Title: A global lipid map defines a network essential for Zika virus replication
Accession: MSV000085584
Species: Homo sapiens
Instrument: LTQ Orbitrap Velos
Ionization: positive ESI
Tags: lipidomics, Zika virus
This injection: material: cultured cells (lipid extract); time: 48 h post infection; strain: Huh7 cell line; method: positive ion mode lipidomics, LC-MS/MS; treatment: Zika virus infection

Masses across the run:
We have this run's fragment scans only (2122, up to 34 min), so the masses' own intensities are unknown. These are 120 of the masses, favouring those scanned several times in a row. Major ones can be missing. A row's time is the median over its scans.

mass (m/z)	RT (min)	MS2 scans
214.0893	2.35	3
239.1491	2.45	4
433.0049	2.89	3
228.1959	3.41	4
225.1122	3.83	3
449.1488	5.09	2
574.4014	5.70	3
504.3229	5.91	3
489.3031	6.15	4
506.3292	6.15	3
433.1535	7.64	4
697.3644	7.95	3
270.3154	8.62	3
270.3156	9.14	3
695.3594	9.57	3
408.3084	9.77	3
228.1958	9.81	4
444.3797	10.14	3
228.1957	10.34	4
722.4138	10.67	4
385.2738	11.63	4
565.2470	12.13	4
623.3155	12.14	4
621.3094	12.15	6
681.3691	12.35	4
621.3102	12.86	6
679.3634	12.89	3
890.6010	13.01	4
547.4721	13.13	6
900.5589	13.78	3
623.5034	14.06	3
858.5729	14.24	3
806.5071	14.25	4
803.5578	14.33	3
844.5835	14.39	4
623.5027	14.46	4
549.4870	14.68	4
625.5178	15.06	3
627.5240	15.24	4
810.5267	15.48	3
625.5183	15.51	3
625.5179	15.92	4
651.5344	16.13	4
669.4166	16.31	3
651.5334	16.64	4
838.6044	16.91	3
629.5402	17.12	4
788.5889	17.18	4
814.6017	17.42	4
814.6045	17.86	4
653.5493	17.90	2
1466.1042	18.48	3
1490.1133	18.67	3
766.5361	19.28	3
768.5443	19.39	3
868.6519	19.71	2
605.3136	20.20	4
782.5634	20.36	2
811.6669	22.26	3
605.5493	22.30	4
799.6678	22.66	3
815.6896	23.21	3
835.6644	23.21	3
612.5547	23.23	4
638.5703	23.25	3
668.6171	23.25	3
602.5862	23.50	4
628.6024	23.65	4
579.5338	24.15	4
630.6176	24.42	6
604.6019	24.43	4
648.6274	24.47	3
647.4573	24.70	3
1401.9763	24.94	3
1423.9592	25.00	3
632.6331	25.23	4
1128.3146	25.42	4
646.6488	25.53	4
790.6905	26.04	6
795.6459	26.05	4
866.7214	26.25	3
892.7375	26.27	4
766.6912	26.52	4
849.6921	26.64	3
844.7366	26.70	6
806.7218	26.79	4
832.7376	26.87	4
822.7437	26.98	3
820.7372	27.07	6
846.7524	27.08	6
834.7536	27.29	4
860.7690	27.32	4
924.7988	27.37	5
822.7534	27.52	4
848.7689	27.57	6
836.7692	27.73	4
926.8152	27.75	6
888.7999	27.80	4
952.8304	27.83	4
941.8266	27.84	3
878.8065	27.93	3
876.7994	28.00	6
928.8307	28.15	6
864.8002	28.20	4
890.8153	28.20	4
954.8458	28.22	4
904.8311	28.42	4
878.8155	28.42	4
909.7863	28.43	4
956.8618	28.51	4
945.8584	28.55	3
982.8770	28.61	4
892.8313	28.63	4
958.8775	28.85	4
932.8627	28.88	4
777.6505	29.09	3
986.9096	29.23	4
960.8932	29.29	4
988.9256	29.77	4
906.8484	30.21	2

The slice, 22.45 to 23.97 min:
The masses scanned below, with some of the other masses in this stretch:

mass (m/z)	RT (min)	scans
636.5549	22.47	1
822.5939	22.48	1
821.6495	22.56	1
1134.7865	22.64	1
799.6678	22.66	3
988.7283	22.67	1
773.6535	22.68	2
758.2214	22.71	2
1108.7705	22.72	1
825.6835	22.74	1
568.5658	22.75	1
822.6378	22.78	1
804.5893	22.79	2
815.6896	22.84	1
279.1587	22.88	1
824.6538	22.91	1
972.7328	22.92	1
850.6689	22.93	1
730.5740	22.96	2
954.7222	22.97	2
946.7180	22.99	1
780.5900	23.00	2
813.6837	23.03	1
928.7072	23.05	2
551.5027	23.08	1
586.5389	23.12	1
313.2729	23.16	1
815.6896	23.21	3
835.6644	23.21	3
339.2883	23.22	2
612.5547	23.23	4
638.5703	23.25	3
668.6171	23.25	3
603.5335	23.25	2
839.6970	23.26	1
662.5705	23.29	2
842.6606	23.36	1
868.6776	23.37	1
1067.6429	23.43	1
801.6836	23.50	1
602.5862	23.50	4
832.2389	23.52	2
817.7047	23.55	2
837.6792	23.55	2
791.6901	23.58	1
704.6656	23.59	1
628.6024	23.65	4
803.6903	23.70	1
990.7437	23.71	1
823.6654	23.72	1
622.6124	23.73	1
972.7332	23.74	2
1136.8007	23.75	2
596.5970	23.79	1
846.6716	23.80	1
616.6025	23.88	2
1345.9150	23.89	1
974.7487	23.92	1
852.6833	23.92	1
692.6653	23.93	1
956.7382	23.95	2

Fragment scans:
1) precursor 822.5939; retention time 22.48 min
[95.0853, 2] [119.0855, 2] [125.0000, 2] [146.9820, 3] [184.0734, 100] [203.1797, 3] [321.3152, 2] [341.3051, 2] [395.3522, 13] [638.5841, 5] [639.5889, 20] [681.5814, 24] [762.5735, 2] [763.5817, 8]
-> Tentative composition C47H85NO8P+. (p = 0.80). Class: Glycerophospholipids.
Peak formulas, by exact mass: 184.0734: C5H15NO4P+ | 395.3522: C25H47O3+ | 681.5814: C45H77O4+

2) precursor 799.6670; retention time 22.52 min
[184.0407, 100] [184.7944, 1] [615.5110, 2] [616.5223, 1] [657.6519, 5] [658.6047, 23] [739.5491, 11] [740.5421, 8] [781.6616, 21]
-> Tentative composition C46H92N2O6P+. This scan alone may not settle the call.

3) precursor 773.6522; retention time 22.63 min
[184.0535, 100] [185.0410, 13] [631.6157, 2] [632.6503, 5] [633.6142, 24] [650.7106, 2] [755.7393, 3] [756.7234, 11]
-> Tentative composition C44H90N2O6P+. This scan alone may not settle the call.

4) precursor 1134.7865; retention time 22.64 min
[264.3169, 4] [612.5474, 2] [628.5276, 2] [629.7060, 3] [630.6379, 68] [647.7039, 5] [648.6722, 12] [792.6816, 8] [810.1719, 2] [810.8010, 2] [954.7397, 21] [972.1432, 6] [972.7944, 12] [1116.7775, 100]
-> Tentative composition C60H112NO18+. (p = 0.62).
Ranked candidates for C60H111NO18 [M+H]+: CCCCCCCCC=CCCCCCCCCCCCCCC(=O)NC(COC1OC(CO)C(OC2OC(CO)C(OC3OC(CO)C(O)C(O)C3O)C(O)C2O)C(O)C1O)C(O)C=CCCCCCCCCCCCCC: 9% | iGb3Cer d18:1/24:1, CCCCCCCCC=CCCCCCCCCCCCCCC(=O)NC(COC1OC(CO)C(OC2OC(CO)C(O)C(OC3OC(CO)C(O)C(O)C3O)C2O)C(O)C1O)C(O)C=CCCCCCCCCCCCCC: 3% | not listed: 88%
Peak formulas, by exact mass: 647.7039: C45H91O+ | 954.7397: C58H100NO9+ | 1116.7775: C60H110NO17+ (loss of H2O)

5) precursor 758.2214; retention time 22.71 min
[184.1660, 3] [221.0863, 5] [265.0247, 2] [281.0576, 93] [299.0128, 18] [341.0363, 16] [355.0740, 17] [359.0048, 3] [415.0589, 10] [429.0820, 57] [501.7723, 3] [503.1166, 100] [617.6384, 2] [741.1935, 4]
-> Reads as siloxane background ion. This scan alone may not settle the call. (p = 0.93)

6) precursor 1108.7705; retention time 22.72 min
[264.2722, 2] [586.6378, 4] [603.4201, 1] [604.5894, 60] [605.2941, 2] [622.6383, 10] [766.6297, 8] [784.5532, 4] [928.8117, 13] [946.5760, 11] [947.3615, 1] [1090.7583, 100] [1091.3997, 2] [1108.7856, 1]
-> Tentative composition C58H110NO18+. (p = 0.52).
Ranked candidates for C58H109NO18 [M+H]+: CCCCCCCCCCCCCC=CC(O)C(COC1OC(CO)C(OC2OC(CO)C(OC3OC(CO)C(O)C(O)C3O)C(O)C2O)C(O)C1O)NC(=O)CCCCCCCCCCCCCCCCCCCCC: 29% | iGb3Cer d18:1/22:0, CCCCCCCCCCCCCC=CC(O)C(COC1OC(CO)C(OC2OC(CO)C(O)C(OC3OC(CO)C(O)C(O)C3O)C2O)C(O)C1O)NC(=O)CCCCCCCCCCCCCCCCCCCCC: 3% | not listed: 68%
Peak formulas, by exact mass: 1090.7583: C58H108NO17+ (loss of H2O)

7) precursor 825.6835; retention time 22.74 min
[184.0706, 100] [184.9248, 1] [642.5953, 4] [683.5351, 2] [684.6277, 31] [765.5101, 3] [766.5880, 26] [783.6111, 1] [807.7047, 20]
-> Tentative composition C48H94N2O6P+.

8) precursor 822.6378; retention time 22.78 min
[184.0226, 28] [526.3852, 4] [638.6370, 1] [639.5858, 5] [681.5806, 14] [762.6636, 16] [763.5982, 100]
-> Tentative composition C48H89NO7P+. This scan alone may not settle the call. (p = 0.73).
Peak formulas, by exact mass: 526.3852: C26H57NO7P+ | 763.5982: C46H84O6P+ (loss of C2H5NO)

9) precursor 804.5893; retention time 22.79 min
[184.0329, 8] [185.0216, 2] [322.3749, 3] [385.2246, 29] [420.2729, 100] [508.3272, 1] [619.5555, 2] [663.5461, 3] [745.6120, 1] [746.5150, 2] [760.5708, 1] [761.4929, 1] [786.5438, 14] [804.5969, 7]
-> Composition C47H83NO7P+; not identified further. This scan alone may not settle the call.

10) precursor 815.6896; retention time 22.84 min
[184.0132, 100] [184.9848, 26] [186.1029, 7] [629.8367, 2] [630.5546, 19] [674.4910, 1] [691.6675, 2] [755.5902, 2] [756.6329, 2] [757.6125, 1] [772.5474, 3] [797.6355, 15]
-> Tentative composition C47H94N2O6P+. What was isolated is the M+2 isotope of that ion. (p = 0.50)

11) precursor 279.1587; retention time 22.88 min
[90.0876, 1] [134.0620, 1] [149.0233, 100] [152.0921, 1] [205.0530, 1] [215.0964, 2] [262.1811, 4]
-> Likely formula C16H22O4 ([M+H]+, ion C16H23O4+). (p = 0.79). Class: Benzene and substituted derivatives.
Ranked candidates for C16H22O4 [M+H]+: Diisobutyl phthalate, CC(C)COC(=O)c1ccccc1C(=O)OCC(C)C: 29% | Dibutyl phthalate, CCCCOC(=O)c1ccccc1C(=O)OCCCC: 9% | Octyl hydrogen phthalate, CCCCCCCCOC(=O)c1ccccc1C(=O)O: 6% | not listed: 56%
Peak formulas, by exact mass: 149.0233: C8H5O3+

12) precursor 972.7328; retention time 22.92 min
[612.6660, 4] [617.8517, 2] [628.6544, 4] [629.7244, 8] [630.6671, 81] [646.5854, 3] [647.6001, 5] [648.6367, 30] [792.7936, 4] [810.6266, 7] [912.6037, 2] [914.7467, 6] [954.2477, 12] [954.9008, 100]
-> Tentative composition C54H102NO13+.

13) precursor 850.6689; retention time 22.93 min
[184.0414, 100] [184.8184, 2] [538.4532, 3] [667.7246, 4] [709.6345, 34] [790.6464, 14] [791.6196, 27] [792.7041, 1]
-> Tentative composition C50H93NO7P+. This scan alone may not settle the call.

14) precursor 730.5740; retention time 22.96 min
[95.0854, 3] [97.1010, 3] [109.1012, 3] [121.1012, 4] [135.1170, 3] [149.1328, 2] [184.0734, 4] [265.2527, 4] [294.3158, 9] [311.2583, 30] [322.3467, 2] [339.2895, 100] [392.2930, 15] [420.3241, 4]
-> Composition C41H81NO7P+; not identified further. (p = 1.00). Class: Glycerophospholipids.
Peak formulas, by exact mass: 294.3158: C20H40N+ | 311.2583: C19H35O3+ | 339.2895: C21H39O3+ | 392.2930: C20H43NO4P+ | 420.3241: C22H47NO4P+

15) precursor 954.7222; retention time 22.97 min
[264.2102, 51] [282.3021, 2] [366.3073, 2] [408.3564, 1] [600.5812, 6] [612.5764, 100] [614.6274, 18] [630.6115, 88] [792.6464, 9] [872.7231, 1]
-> Composition C54H100NO12+; not identified further. This scan alone may not settle the call.

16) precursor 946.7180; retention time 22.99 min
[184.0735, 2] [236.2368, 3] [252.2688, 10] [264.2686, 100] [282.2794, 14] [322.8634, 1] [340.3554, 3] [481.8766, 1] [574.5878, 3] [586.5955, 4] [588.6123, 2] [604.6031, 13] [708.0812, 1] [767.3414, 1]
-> Likely formula C52H99NO13 ([M+H]+, ion C52H100NO13+). (p = 1.00). Class: Sphingolipids.
Peak formulas, by exact mass: 252.2688: C17H34N+ | 264.2686: C18H34N+ | 282.2794: C18H36NO+ | 604.6031: C40H78NO2+

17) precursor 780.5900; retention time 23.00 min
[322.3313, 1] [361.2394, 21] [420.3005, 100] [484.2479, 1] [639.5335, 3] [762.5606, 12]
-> Composition C45H83NO7P+; not identified further. (p = 0.95). Class: Glycerophospholipids. This scan alone may not settle the call.
Peak formulas, by exact mass: 361.2394: C25H31NO+•

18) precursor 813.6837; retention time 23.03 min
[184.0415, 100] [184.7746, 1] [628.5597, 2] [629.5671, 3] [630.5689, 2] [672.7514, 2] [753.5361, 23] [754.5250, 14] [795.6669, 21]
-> Tentative composition C47H94N2O6P+. This scan alone may not settle the call.

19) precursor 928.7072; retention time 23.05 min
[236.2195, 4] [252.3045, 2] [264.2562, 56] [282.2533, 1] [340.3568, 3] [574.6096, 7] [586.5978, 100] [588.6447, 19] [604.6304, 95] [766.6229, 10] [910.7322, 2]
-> Composition C52H98NO12+; not identified further. This scan alone may not settle the call.

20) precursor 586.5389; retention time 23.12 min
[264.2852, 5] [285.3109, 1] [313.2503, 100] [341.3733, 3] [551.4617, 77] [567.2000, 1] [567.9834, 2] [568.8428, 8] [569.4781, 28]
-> Tentative composition C35H72NO5+. This scan alone may not settle the call. Much of the strong signal is not assigned to this ion.

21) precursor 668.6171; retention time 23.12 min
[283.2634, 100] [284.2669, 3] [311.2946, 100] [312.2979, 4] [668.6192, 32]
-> Tentative composition C41H82NO5+.
Peak formulas, by exact mass: 283.2634: C18H35O2+ | 311.2946: C20H39O2+ | 668.6192: C41H82NO5+ (precursor)

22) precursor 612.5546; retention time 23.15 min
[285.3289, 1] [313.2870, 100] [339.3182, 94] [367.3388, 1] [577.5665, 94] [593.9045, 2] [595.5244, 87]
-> Tentative composition C37H74NO5+. This scan alone may not settle the call.

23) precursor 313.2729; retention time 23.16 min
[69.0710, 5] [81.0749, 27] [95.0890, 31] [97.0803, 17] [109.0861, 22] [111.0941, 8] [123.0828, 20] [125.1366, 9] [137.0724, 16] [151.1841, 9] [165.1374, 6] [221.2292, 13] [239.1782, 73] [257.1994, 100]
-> Composition C19H37O3+; not identified further. This scan alone may not settle the call. Much of the strong signal is not assigned to this ion.

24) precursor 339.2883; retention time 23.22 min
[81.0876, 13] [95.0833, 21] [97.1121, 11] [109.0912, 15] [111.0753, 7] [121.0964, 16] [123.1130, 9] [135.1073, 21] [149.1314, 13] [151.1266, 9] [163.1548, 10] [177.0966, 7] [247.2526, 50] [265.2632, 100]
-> Composition C21H39O3+; not identified further. This scan alone may not settle the call. Much of the strong signal is not assigned to this ion.

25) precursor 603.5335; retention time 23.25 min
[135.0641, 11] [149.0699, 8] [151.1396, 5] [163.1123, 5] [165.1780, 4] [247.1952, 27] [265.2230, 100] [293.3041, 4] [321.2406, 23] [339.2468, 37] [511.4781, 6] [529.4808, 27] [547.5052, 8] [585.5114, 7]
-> Tentative composition C39H71O4+.

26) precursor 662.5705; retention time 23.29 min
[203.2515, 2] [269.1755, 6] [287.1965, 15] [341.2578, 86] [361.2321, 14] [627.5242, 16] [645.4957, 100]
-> Composition C41H76NO5+; not identified further. This scan alone may not settle the call. Much of the strong signal is not assigned to this ion.

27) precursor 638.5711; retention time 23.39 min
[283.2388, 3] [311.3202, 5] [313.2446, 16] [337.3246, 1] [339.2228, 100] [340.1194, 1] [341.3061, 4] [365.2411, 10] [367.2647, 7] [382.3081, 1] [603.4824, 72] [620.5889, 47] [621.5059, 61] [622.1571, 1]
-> Tentative composition C39H76NO5+. Much of the strong signal is not assigned to this ion.

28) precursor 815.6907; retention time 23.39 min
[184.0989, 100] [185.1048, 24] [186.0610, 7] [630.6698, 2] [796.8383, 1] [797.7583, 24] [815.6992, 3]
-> A weak lead: SM 42:2;O2, C47H93N2O6P, [M+H]+. What was isolated is the M+2 isotope of that ion. (p = 0.61)

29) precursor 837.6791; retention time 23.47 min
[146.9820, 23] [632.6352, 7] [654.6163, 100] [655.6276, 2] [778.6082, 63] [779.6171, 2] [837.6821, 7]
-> Likely the lipid SM 42:1;O2 (C47H95N2O6P, [M+Na]+). (p = 0.83).
Peak formulas, by exact mass: 146.9820: C2H5NaO4P+ | 632.6352: C42H82NO2+ | 778.6082: C44H86NNaO6P+ (loss of C3H9N) | 837.6821: C47H95N2NaO6P+ (precursor)

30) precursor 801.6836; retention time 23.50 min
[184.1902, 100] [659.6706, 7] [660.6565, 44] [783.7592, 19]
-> Tentative composition C46H94N2O6P+. Much of the strong signal is not assigned to this ion.

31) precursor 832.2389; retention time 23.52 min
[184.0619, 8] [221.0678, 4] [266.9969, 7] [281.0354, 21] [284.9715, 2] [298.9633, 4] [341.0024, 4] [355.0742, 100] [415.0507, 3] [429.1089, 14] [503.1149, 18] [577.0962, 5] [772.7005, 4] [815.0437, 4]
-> Reads as siloxane background ion. This scan alone may not settle the call. (p = 0.93)

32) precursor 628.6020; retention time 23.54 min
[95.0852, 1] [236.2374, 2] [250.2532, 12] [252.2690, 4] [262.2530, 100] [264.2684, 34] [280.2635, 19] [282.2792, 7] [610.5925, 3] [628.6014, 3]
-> [M+H-H2O]+ of Cer 42:3;O2, C42H79NO3 (rule-based lipid annotation).
Peak formulas, by exact mass: 250.2532: C17H32N+ | 262.2530: C18H32N+ | 264.2684: C18H34N+ | 280.2635: C18H34NO+ | 282.2792: C18H36NO+ | 628.6014: C42H78NO2+ (precursor)

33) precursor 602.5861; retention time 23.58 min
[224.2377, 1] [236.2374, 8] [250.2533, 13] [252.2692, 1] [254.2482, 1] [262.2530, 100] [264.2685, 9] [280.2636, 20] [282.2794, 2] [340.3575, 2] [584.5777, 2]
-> Composition C40H76NO2+; not identified further. (p = 1.00). Class: Fatty Acyls.
Peak formulas, by exact mass: 236.2374: C16H30N+ | 250.2533: C17H32N+ | 262.2530: C18H32N+ | 264.2685: C18H34N+ | 280.2636: C18H34NO+

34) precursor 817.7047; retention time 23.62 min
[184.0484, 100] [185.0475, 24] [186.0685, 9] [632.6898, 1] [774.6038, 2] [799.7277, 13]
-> Tentative composition C47H96N2O6P+. What was isolated is the M+2 isotope of that ion.

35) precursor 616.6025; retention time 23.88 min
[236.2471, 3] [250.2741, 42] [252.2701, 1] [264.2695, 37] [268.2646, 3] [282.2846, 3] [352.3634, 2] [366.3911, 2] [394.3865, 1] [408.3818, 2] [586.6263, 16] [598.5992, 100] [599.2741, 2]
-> The fragments point to ceramide: Cer 18:1;O2/23:1, C41H79NO3, [M+H-H2O]+.
Peak formulas, by exact mass: 264.2695: C18H34N+

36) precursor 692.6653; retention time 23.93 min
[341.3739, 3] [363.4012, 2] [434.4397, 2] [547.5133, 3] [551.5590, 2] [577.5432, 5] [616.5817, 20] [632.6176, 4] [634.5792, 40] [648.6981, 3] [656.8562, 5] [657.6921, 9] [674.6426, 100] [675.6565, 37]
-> Reads as inorganic or metal-containing ion. (p = 0.65)

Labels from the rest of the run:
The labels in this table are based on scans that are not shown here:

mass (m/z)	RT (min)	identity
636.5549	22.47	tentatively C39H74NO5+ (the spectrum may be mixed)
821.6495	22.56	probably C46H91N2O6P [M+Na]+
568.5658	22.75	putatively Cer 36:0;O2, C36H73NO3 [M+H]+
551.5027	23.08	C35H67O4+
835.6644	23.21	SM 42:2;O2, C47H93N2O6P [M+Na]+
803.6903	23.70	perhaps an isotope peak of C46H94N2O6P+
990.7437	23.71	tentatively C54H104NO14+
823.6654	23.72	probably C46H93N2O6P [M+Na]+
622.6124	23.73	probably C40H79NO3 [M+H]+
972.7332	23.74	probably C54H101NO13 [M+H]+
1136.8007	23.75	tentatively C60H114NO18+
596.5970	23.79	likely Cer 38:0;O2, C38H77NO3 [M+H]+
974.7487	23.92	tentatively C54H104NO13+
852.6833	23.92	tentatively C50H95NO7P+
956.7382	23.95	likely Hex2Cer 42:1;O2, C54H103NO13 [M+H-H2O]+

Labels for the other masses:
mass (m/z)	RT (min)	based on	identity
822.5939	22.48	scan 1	tentatively C47H85NO8P+
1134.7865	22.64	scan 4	tentatively C60H112NO18+
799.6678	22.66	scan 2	tentatively C46H92N2O6P+
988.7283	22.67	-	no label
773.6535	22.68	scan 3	tentatively C44H90N2O6P+
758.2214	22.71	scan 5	probably a siloxane background ion
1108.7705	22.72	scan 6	tentatively C58H110NO18+
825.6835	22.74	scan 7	tentatively C48H94N2O6P+
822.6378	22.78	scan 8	tentatively C48H89NO7P+
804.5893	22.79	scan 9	probably C47H83NO7P+
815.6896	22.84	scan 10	perhaps an isotope peak of C47H94N2O6P+
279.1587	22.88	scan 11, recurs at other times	probably C16H22O4 [M+H]+ (perhaps background, or a peak's tail)
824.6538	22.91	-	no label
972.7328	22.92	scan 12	tentatively C54H102NO13+
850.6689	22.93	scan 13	tentatively C50H93NO7P+
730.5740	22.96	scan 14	C41H81NO7P+
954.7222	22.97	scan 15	probably C54H100NO12+
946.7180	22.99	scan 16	probably C52H99NO13 [M+H]+
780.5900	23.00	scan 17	probably C45H83NO7P+
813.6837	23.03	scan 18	tentatively C47H94N2O6P+
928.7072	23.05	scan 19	probably C52H98NO12+
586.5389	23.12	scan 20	tentatively C35H72NO5+ (the spectrum may be mixed)
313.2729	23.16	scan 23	probably C19H37O3+ (the spectrum may be mixed)
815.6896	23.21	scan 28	perhaps an isotope peak of C47H94N2O6P+
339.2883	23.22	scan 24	probably C21H39O3+ (the spectrum may be mixed)
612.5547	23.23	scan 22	tentatively C37H74NO5+
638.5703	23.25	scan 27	tentatively C39H76NO5+ (the spectrum may be mixed)
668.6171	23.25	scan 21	tentatively C41H82NO5+
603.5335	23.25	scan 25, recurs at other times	tentatively C39H71O4+ (perhaps background, or a peak's tail)
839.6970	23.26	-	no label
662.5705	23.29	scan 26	probably C41H76NO5+ (the spectrum may be mixed)
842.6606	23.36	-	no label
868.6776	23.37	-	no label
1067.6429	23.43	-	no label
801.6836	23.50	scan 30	tentatively C46H94N2O6P+ (the spectrum may be mixed)
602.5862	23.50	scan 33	C40H76NO2+
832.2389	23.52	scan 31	probably a siloxane background ion
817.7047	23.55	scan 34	perhaps an isotope peak of C47H96N2O6P+
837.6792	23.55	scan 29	likely SM 42:1;O2, C47H95N2O6P [M+Na]+
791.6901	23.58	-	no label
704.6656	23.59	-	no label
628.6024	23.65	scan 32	Cer 42:3;O2, C42H79NO3 [M+H-H2O]+
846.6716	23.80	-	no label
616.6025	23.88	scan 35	Cer 18:1;O2/23:1, C41H79NO3 [M+H-H2O]+
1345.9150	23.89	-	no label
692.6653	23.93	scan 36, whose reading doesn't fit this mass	no label